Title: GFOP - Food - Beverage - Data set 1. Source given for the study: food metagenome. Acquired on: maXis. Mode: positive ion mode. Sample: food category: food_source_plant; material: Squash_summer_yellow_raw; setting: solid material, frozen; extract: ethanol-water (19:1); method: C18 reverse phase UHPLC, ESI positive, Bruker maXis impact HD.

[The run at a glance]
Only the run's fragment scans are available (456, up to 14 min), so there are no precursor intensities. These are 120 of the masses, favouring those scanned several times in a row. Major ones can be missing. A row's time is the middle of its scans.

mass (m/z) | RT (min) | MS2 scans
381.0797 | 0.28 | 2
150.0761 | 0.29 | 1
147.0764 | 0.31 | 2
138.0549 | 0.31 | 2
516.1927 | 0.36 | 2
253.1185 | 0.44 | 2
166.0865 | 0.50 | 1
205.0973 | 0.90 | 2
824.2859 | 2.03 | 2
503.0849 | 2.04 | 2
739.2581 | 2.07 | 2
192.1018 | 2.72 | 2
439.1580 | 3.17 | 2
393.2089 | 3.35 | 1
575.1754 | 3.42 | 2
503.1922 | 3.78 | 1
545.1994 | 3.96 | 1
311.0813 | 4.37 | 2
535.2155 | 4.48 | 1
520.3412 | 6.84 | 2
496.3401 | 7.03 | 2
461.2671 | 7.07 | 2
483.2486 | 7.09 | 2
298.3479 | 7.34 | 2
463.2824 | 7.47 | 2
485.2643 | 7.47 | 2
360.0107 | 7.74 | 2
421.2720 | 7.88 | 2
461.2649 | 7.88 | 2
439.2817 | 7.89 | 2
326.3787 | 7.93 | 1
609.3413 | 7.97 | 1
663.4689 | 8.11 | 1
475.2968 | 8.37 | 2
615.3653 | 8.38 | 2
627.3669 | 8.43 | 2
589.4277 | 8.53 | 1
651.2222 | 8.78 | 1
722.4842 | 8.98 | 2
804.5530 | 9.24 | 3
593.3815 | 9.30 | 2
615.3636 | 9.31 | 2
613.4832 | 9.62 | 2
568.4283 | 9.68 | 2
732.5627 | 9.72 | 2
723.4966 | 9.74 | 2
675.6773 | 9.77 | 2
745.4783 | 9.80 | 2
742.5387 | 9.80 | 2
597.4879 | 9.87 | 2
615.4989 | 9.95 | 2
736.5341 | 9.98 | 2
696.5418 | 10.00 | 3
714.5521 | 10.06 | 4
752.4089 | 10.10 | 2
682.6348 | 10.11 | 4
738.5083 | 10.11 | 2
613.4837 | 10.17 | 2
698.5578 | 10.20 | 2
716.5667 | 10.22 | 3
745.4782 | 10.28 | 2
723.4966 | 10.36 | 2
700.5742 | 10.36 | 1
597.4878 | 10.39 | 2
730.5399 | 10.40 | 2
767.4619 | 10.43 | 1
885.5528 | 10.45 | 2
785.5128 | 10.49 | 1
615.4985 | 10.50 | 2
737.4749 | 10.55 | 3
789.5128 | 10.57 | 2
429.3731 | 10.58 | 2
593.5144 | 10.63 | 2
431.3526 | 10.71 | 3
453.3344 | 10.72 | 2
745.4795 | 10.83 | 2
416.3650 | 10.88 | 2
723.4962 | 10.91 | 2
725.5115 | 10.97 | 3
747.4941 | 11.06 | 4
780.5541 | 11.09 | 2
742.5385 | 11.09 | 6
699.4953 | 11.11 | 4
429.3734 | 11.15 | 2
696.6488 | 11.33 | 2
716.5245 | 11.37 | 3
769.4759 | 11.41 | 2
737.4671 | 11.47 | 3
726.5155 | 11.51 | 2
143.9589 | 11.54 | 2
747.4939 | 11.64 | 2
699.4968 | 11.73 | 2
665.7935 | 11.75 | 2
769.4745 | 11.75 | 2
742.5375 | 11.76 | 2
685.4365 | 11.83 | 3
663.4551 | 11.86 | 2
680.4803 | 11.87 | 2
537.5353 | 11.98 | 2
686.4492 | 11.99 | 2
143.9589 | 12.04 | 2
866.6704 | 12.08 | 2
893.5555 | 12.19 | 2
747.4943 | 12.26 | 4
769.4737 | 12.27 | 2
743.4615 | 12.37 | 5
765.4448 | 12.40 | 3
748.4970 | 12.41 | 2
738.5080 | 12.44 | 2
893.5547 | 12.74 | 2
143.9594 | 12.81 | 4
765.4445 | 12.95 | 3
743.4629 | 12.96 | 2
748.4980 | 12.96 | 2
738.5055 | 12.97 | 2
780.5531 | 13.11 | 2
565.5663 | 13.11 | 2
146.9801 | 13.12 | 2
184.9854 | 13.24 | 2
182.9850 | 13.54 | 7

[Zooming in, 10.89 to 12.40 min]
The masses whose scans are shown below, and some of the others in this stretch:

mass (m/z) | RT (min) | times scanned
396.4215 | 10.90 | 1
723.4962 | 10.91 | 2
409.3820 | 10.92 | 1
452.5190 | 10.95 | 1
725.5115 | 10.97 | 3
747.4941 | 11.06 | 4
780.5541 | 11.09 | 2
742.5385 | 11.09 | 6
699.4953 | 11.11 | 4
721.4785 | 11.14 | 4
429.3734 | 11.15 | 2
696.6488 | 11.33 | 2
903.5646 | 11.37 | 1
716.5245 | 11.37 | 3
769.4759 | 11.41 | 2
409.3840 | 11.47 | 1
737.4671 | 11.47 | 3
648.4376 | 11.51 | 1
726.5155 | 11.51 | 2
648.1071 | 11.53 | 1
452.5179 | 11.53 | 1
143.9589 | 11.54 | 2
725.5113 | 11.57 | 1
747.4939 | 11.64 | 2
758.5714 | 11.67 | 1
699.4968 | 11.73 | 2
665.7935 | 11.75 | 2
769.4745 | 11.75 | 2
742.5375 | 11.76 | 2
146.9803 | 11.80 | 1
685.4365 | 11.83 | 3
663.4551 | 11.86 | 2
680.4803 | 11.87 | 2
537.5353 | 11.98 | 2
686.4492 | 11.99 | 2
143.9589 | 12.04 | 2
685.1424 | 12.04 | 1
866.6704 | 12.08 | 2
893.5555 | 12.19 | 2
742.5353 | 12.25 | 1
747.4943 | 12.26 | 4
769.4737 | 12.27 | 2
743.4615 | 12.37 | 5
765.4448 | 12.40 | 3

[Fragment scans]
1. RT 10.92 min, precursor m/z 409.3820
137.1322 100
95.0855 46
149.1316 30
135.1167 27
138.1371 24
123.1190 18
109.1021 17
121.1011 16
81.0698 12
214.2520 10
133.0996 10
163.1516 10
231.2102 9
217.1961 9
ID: Ion formula C30H49+; adduct and structure open.
Peak assignments: 81.0698: C6H9+; 95.0855: C7H11+; 109.1021: C8H13+; 121.1011: C9H13+; 135.1167: C10H15+; 137.1322: C10H17+; 217.1961: C16H25+; 231.2102: C17H27+

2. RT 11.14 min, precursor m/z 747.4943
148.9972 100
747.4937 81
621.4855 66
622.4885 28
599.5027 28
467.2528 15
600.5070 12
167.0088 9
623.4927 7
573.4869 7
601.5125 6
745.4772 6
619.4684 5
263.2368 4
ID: Tentatively CCCCCC=CCC=CCCCCCCCC(=O)OCC(COP(=O)(O)OCC)OC(=O)CCCCCCCC=CCC=CCCCCC or a related isomer (C41H73O8P, [M+Na]+).
Peak assignments: 148.9972: C2H7NaO4P+; 167.0088: C2H9NaO5P+; 263.2368: C18H31O+; 467.2528: C23H41NaO6P+; 747.4937: C41H73NaO8P+ precursor

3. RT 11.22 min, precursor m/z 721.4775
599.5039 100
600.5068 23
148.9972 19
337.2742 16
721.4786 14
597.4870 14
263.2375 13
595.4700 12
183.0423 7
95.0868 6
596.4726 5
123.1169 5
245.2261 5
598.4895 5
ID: Likely formula C39H71O8P ([M+Na]+, ion C39H71NaO8P+). Likely class: Glycerophospholipids.
Peak assignments: 123.1169: C9H15+; 148.9972: C2H7NaO4P+; 245.2261: C18H29+; 263.2375: C18H31O+; 337.2742: C21H37O3+; 597.4870: C37H66NaO4+; 599.5039: C37H68NaO4+; 721.4786: C39H71NaO8P+ precursor

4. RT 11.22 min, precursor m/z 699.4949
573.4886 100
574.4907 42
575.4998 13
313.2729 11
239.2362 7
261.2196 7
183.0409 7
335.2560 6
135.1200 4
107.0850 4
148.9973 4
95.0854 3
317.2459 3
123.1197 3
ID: Tentatively CCC=CCC=CCC=CCCCCCCCC(=O)OC(COC(=O)CCCCCCCCCCCCCCC)COP(=O)(O)OCC or a related isomer (C39H71O8P, [M+H]+). Likely class: Glycerophospholipids.
Peak assignments: 183.0409: C5H12O5P+; 573.4886: C37H65O4+

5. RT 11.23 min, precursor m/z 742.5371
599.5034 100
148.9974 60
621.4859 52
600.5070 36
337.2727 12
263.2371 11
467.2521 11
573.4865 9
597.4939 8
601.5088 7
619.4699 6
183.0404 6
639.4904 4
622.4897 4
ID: Comes out with scan 2, and the two masses fit one molecule, C41H73O8P, as [M+Na]+ there and [M+NH4]+ here. Tentatively CCCCCC=CCC=CCCCCCCCC(=O)OCC(COP(=O)(O)OCC)OC(=O)CCCCCCCC=CCC=CCCCCC or a related isomer (C41H73O8P, [M+NH4]+).
Peak assignments: 263.2371: C18H31O+; 573.4865: C37H65O4+; 599.5034: C39H67O4+; 619.4699: C34H68O7P+; 621.4859: C34H70O7P+

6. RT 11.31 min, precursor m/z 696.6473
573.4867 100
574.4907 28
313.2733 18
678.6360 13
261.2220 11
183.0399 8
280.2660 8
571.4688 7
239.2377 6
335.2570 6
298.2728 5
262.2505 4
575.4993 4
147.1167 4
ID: Best ion formula, uncertain: C43H86NO5+. Much of the strong signal is not assigned to this ion.

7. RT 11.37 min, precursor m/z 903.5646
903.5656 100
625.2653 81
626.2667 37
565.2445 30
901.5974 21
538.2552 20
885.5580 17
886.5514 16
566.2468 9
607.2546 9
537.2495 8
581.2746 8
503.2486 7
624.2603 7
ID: Best ion formula, uncertain: C55H75N4O7+. The call may need more than this one scan.
Peak assignments: 537.2495: C32H33N4O4+; 538.2552: C29H36N3O7+; 565.2445: C33H33N4O5+; 581.2746: C34H37N4O5+; 607.2546: C35H35N4O6+; 625.2653: C35H37N4O7+; 903.5656: C55H75N4O7+ precursor
Ranked candidates for C55H74N4O7 [M+H]+: C=Cc1c(C)c2cc3nc(c4c5nc(cc6[nH]c(cc1[nH]2)c(C)c6CC)C(C)=C5C(=O)OC4(O)C(=O)OC)C(CCC(=O)OCC=C(C)CCCC(C)CCCC(C)CCCC(C)C)C3C, p=0.11; none of these, p=0.89

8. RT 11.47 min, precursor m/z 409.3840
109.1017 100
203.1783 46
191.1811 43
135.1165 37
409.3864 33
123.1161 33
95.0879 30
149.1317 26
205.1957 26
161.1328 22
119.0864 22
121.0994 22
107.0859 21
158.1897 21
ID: Likely formula C30H50O ([M+H-H2O]+, ion C30H49+). This scan alone may not settle the call.
Peak assignments: 107.0859: C8H11+; 109.1017: C8H13+; 119.0864: C9H11+; 123.1161: C9H15+; 135.1165: C10H15+; 149.1317: C11H17+; 161.1328: C12H17+; 205.1957: C15H25+; 409.3864: C30H49+ precursor

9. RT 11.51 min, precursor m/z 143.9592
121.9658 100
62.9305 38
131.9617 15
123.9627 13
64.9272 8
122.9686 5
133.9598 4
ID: Likely inorganic or metal-containing ion.

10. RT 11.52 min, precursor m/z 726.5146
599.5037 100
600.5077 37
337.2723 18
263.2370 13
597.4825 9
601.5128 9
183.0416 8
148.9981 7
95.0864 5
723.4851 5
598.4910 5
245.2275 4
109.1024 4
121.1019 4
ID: Tentatively CCC=CCC=CCC=CCCCCCC(=O)OC(COC(=O)CCCCCCCCCC=CCCCCCCCC)COP(=O)(O)OCC or a related isomer (C41H73O8P, [M+H]+). The selected precursor is its M+1 isotope peak.

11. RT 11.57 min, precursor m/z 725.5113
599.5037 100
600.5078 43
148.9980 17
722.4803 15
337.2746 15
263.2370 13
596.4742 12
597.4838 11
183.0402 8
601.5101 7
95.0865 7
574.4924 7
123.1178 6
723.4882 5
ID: Likely formula C41H73O8P ([M+H]+, ion C41H74O8P+).
Peak assignments: 95.0865: C7H11+; 123.1178: C9H15+; 263.2370: C18H31O+; 337.2746: C21H37O3+; 599.5037: C39H67O4+

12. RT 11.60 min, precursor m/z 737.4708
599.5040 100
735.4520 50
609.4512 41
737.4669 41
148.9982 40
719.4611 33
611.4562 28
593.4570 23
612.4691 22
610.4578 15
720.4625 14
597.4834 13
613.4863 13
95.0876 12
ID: Precursor loses H2O to 719.4611.

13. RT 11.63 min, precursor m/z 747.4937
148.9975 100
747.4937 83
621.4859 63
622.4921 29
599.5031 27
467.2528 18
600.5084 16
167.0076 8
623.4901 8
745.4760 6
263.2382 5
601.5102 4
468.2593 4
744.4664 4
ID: Elutes with scan 11, and together they fit one molecule, C41H73O8P, as [M+H]+ there and [M+Na]+ here. Tentatively CCCCCC=CCC=CCCCCCCCC(=O)OCC(COP(=O)(O)OCC)OC(=O)CCCCCCCC=CCC=CCCCCC or a related isomer (C41H73O8P, [M+Na]+). Likely class: Glycerophospholipids.
Peak assignments: 148.9975: C2H7NaO4P+; 167.0076: C2H9NaO5P+; 263.2382: C18H31O+; 467.2528: C23H41NaO6P+; 747.4937: C41H73NaO8P+ precursor

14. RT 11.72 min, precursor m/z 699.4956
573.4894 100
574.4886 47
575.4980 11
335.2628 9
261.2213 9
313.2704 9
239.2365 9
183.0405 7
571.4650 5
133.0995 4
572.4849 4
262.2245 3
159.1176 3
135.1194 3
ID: Tentatively CCC=CCC=CCC=CCCCCCCCC(=O)OC(COC(=O)CCCCCCCCCCCCCCC)COP(=O)(O)OCC or a related isomer (C39H71O8P, [M+H]+). Likely class: Glycerophospholipids.
Peak assignments: 239.2365: C16H31O+; 261.2213: C18H29O+; 573.4894: C37H65O4+

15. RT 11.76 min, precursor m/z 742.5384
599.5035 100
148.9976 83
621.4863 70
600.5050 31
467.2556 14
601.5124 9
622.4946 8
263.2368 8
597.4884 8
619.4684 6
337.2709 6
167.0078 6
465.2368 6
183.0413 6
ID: Tentatively CCCCCC=CCC=CCCCCCCCC(=O)OCC(COP(=O)(O)OCC)OC(=O)CCCCCCCC=CCC=CCCCCC or a related isomer (C41H73O8P, [M+NH4]+).
Peak assignments: 183.0413: C5H12O5P+; 263.2368: C18H31O+; 599.5035: C39H67O4+; 619.4684: C34H68O7P+; 621.4863: C34H70O7P+

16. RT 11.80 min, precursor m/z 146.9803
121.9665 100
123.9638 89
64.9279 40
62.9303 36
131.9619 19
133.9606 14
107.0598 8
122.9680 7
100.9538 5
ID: Likely inorganic or metal-containing ion.

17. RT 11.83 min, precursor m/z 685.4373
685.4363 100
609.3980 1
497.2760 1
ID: Best ion formula, uncertain: C42H63NaO4P+. Another ion of the same compound would help confirm this.

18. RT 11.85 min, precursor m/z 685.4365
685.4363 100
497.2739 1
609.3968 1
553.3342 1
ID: Best ion formula, uncertain: C42H63NaO4P+. Another ion of the same compound would help confirm this.

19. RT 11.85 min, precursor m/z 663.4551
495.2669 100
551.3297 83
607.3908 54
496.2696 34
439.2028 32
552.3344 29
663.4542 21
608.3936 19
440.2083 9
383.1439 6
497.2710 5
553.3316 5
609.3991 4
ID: Level 2: Tris(2,4-di-tert-butylphenyl)phosphate | C42H63O4P | [M+H]+ | CC(C)(C)c1ccc(OP(=O)(Oc2ccc(C(C)(C)C)cc2C(C)(C)C)Oc2ccc(C(C)(C)C)cc2C(C)(C)C)c(C(C)(C)C)c1 Isomers are not excluded.
Peak assignments: 439.2028: C26H32O4P+; 495.2669: C30H40O4P+; 551.3297: C34H48O4P+; 607.3908: C38H56O4P+; 663.4542: C42H64O4P+ precursor

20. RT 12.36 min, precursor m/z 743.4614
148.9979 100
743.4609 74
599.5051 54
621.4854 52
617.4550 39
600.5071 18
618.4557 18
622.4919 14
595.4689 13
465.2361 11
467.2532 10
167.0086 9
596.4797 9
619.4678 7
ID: Likely formula C41H69O8P ([M+Na]+, ion C41H69NaO8P+).
Peak assignments: 148.9979: C2H7NaO4P+; 167.0086: C2H9NaO5P+; 467.2532: C23H41NaO6P+; 595.4689: C37H64NaO4+; 599.5051: C39H67O4+; 621.4854: C39H66NaO4+; 622.4919: C39H67NaO4+•; 743.4609: C41H69NaO8P+ precursor
Ranked candidates for C41H69O8P [M+Na]+: CCC=CCC=CCC=CCCCCCCCC(=O)OCC(COP(=O)(O)OCC)OC(=O)CCCCCCCC=CCC=CCC=CCC, p=0.52; CCC=CCC=CCC=CCCCCCCCCCC(=O)OC(COC(=O)CCCCCC=CCC=CCC=CCC)COP(=O)(O)OCC, p=0.11; none of these, p=0.37

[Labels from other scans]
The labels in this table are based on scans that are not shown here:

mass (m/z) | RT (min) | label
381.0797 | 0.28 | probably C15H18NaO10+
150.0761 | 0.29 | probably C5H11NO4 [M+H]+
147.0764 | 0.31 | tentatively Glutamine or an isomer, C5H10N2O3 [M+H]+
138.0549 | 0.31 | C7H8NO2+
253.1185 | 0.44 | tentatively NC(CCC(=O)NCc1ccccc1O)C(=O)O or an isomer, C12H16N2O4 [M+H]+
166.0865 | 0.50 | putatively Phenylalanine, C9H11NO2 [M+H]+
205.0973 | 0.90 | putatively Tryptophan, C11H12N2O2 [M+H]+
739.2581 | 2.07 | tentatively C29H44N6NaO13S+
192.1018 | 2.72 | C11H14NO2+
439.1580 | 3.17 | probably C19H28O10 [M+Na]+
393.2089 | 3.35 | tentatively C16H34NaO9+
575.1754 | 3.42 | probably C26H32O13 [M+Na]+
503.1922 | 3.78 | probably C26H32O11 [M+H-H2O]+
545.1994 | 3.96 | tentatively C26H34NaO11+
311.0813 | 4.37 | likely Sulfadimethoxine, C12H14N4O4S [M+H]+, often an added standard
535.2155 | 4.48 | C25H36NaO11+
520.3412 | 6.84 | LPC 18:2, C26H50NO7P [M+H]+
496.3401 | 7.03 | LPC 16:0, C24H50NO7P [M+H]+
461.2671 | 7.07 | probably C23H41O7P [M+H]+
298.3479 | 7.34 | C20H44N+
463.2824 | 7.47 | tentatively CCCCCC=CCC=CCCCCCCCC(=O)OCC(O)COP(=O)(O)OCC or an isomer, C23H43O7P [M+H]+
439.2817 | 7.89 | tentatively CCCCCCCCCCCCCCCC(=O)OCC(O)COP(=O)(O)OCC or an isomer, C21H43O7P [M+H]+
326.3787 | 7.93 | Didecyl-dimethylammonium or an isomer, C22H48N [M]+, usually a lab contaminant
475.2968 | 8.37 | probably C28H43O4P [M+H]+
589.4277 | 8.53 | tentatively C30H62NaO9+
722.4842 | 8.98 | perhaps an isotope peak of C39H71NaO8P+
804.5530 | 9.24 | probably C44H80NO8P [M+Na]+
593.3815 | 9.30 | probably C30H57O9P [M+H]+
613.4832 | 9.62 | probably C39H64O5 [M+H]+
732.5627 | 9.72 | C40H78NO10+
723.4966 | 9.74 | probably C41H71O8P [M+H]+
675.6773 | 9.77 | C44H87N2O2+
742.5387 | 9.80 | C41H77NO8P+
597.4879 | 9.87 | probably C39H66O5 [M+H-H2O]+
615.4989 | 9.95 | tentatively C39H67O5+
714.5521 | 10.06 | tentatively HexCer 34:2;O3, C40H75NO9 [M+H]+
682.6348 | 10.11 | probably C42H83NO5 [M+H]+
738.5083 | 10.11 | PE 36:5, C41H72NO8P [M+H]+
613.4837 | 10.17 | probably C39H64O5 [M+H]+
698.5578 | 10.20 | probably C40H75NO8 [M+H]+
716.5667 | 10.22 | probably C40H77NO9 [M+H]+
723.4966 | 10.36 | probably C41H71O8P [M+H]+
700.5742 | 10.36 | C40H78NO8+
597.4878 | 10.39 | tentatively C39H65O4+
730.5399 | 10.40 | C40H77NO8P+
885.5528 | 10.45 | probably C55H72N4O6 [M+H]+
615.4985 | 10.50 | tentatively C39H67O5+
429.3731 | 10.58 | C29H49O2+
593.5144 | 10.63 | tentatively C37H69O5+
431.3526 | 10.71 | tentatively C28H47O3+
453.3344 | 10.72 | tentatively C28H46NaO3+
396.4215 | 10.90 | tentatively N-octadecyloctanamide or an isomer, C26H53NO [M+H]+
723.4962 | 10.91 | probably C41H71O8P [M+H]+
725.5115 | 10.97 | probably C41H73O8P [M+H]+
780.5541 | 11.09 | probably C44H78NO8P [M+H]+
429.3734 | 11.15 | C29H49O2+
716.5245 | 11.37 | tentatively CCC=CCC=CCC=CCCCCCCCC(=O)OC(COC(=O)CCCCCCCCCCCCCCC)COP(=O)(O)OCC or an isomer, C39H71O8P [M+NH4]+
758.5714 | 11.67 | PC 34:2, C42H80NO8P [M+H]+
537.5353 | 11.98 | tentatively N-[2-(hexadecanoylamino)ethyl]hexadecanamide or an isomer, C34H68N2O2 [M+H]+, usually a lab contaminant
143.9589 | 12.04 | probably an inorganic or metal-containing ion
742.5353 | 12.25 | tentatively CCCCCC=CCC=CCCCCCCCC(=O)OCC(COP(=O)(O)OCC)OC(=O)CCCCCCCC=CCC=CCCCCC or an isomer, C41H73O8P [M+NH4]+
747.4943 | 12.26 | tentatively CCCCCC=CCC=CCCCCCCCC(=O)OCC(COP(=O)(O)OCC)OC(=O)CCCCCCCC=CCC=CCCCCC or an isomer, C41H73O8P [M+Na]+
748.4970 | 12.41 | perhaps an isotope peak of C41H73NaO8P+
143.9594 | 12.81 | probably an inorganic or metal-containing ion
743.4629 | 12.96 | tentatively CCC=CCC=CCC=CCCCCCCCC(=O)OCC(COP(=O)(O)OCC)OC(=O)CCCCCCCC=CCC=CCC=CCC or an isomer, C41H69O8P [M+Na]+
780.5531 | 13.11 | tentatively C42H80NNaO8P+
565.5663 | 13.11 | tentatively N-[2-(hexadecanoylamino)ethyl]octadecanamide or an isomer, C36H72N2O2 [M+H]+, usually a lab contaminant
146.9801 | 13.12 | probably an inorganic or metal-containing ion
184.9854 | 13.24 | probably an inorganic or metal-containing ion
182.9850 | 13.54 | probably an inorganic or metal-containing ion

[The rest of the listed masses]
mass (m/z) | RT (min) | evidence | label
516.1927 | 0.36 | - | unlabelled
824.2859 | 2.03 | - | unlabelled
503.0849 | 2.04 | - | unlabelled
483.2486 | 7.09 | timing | probably [M+Na]+ of the molecule that gives 461.2671 (C23H41O7P)
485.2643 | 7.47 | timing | probably [M+Na]+ of the molecule that gives 463.2824 (tentatively CCCCCC=CCC=CCCCCCCCC(=O)OCC(O)COP(=O)(O)OCC or an isomer)
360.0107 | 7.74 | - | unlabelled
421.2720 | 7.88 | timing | probably [M+H-H2O]+ of the molecule that gives 439.2817 (tentatively CCCCCCCCCCCCCCCC(=O)OCC(O)COP(=O)(O)OCC or an isomer)
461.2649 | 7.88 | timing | probably [M+Na]+ of the molecule that gives 439.2817 (tentatively CCCCCCCCCCCCCCCC(=O)OCC(O)COP(=O)(O)OCC or an isomer)
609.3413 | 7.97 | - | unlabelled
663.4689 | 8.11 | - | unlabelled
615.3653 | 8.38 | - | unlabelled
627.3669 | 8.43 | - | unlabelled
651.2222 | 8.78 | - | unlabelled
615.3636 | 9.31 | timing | probably [M+Na]+ of the molecule that gives 593.3815 (C30H57O9P)
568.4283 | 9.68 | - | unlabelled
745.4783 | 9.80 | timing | probably [M+Na]+ of the molecule that gives 723.4966 (C41H71O8P)
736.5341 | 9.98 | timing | probably [M+Na]+ of the molecule that gives 714.5521 (tentatively HexCer 34:2;O3)
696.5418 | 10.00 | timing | probably [M+H-H2O]+ of the molecule that gives 714.5521 (tentatively HexCer 34:2;O3)
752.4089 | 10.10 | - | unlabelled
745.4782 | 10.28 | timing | probably [M+Na]+ of the molecule that gives 723.4966 (C41H71O8P)
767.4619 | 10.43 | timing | probably [M+2Na-H]+ of the molecule that gives 723.4966 (C41H71O8P)
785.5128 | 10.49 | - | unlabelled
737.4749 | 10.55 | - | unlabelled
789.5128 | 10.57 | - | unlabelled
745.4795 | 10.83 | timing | probably [M+Na]+ of the molecule that gives 723.4962 (C41H71O8P)
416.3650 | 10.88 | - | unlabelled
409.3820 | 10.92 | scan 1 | C30H49+
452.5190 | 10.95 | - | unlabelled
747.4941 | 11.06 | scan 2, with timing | probably [M+Na]+ of the molecule that gives 742.5385 (C41H73O8P)
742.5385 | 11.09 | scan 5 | tentatively CCCCCC=CCC=CCCCCCCCC(=O)OCC(COP(=O)(O)OCC)OC(=O)CCCCCCCC=CCC=CCCCCC or an isomer, C41H73O8P [M+NH4]+
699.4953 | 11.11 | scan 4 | tentatively CCC=CCC=CCC=CCCCCCCCC(=O)OC(COC(=O)CCCCCCCCCCCCCCC)COP(=O)(O)OCC or an isomer, C39H71O8P [M+H]+
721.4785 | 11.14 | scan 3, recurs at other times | probably C39H71O8P [M+Na]+ (perhaps background, or a peak's tail)
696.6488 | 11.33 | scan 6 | tentatively C43H86NO5+ (the spectrum may be mixed)
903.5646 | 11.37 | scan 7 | tentatively C55H75N4O7+
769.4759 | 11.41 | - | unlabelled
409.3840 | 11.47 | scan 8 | probably C30H50O [M+H-H2O]+
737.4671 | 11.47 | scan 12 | unlabelled
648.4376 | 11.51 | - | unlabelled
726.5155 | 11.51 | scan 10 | perhaps an isotope peak of C41H74O8P+
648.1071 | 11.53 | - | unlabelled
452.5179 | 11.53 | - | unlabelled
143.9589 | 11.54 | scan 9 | probably an inorganic or metal-containing ion
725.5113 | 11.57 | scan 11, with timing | probably [M+H]+ of the molecule that gives 747.4939 (C41H73O8P)
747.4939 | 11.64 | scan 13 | tentatively CCCCCC=CCC=CCCCCCCCC(=O)OCC(COP(=O)(O)OCC)OC(=O)CCCCCCCC=CCC=CCCCCC or an isomer, C41H73O8P [M+Na]+
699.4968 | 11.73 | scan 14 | tentatively CCC=CCC=CCC=CCCCCCCCC(=O)OC(COC(=O)CCCCCCCCCCCCCCC)COP(=O)(O)OCC or an isomer, C39H71O8P [M+H]+
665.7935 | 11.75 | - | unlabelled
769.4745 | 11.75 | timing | probably [M+2Na-H]+ of the molecule that gives 742.5375 (C41H73O8P)
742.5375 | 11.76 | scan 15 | tentatively CCCCCC=CCC=CCCCCCCCC(=O)OCC(COP(=O)(O)OCC)OC(=O)CCCCCCCC=CCC=CCCCCC or an isomer, C41H73O8P [M+NH4]+
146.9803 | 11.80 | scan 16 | probably an inorganic or metal-containing ion
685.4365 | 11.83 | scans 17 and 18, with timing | probably [M+Na]+ of the molecule that gives 663.4551 (putatively Tris(2,4-di-tert-butylphenyl)phosphate), usually a lab contaminant
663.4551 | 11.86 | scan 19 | putatively Tris(2,4-di-tert-butylphenyl)phosphate, C42H63O4P [M+H]+, usually a lab contaminant
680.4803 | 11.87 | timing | probably [M+NH4]+ of the molecule that gives 663.4551 (putatively Tris(2,4-di-tert-butylphenyl)phosphate), usually a lab contaminant
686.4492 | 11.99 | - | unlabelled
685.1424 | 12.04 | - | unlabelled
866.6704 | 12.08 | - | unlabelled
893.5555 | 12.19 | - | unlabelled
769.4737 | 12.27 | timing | probably [M+2Na-H]+ of the molecule that gives 742.5353 (C41H73O8P)
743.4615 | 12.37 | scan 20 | probably C41H69O8P [M+Na]+
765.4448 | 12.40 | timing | probably [M+2Na-H]+ of the molecule that gives 743.4615 (C41H69O8P)
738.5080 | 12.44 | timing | probably [M+NH4]+ of the molecule that gives 743.4615 (C41H69O8P)
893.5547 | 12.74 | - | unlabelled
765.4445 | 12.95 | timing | probably [M+2Na-H]+ of the molecule that gives 743.4629 (C41H69O8P)
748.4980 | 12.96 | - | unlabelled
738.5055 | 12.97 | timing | probably [M+NH4]+ of the molecule that gives 743.4629 (C41H69O8P)

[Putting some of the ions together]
- At 7.07 min, 2 masses probably come from one molecule, C23H41O7P: 461.2671 [M+H]+ and 483.2486 [M+Na]+.
- At 7.47 min, 2 masses probably come from one molecule, tentatively CCCCCC=CCC=CCCCCCCCC(=O)OCC(O)COP(=O)(O)OCC or an isomer (C23H43O7P): 463.2824 [M+H]+ and 485.2643 [M+Na]+.
- At 7.89 min, 3 masses probably come from one molecule, tentatively CCCCCCCCCCCCCCCC(=O)OCC(O)COP(=O)(O)OCC or an isomer (C21H43O7P): 439.2817 [M+H]+, 461.2649 [M+Na]+ and 421.2720 [M+H-H2O]+.
- At 9.30 min, 2 masses probably come from one molecule, C30H57O9P: 593.3815 [M+H]+ and 615.3636 [M+Na]+.
- At 9.74 min, 2 masses probably come from one molecule, C41H71O8P: 723.4966 [M+H]+ and 745.4783 [M+Na]+.
- At 10.06 min, 3 masses probably come from one molecule, tentatively HexCer 34:2;O3 (C40H75NO9): 714.5521 [M+H]+, 736.5341 [M+Na]+ and 696.5418 [M+H-H2O]+.
- At 10.36 min, 3 masses probably come from one molecule, C41H71O8P: 723.4966 [M+H]+, 745.4782 [M+Na]+ and 767.4619 [M+2Na-H]+.
- At 10.91 min, 2 masses probably come from one molecule, C41H71O8P: 723.4962 [M+H]+ and 745.4795 [M+Na]+.
- At 11.09 min, 2 masses probably come from one molecule, tentatively CCCCCC=CCC=CCCCCCCCC(=O)OCC(COP(=O)(O)OCC)OC(=O)CCCCCCCC=CCC=CCCCCC or an isomer (C41H73O8P): 742.5385 [M+NH4]+ and 747.4941 [M+Na]+.
- At 11.64 min, 2 masses probably come from one molecule, tentatively CCCCCC=CCC=CCCCCCCCC(=O)OCC(COP(=O)(O)OCC)OC(=O)CCCCCCCC=CCC=CCCCCC or an isomer (C41H73O8P): 747.4939 [M+Na]+ and 725.5113 [M+H]+.
- At 11.76 min, 2 masses probably come from one molecule, tentatively CCCCCC=CCC=CCCCCCCCC(=O)OCC(COP(=O)(O)OCC)OC(=O)CCCCCCCC=CCC=CCCCCC or an isomer (C41H73O8P): 742.5375 [M+NH4]+ and 769.4745 [M+2Na-H]+.
- At 11.86 min, 3 masses probably come from one molecule, putatively Tris(2,4-di-tert-butylphenyl)phosphate (C42H63O4P), usually a lab contaminant: 663.4551 [M+H]+, 685.4365 [M+Na]+ and 680.4803 [M+NH4]+.
- At 12.25 min, 2 masses probably come from one molecule, tentatively CCCCCC=CCC=CCCCCCCCC(=O)OCC(COP(=O)(O)OCC)OC(=O)CCCCCCCC=CCC=CCCCCC or an isomer (C41H73O8P): 742.5353 [M+NH4]+ and 769.4737 [M+2Na-H]+.
- At 12.37 min, 3 masses probably come from one molecule, C41H69O8P: 743.4615 [M+Na]+, 738.5080 [M+NH4]+ and 765.4448 [M+2Na-H]+.
- At 12.96 min, 3 masses probably come from one molecule, tentatively CCC=CCC=CCC=CCCCCCCCC(=O)OCC(COP(=O)(O)OCC)OC(=O)CCCCCCCC=CCC=CCC=CCC or an isomer (C41H69O8P): 743.4629 [M+Na]+, 738.5055 [M+NH4]+ and 765.4445 [M+2Na-H]+.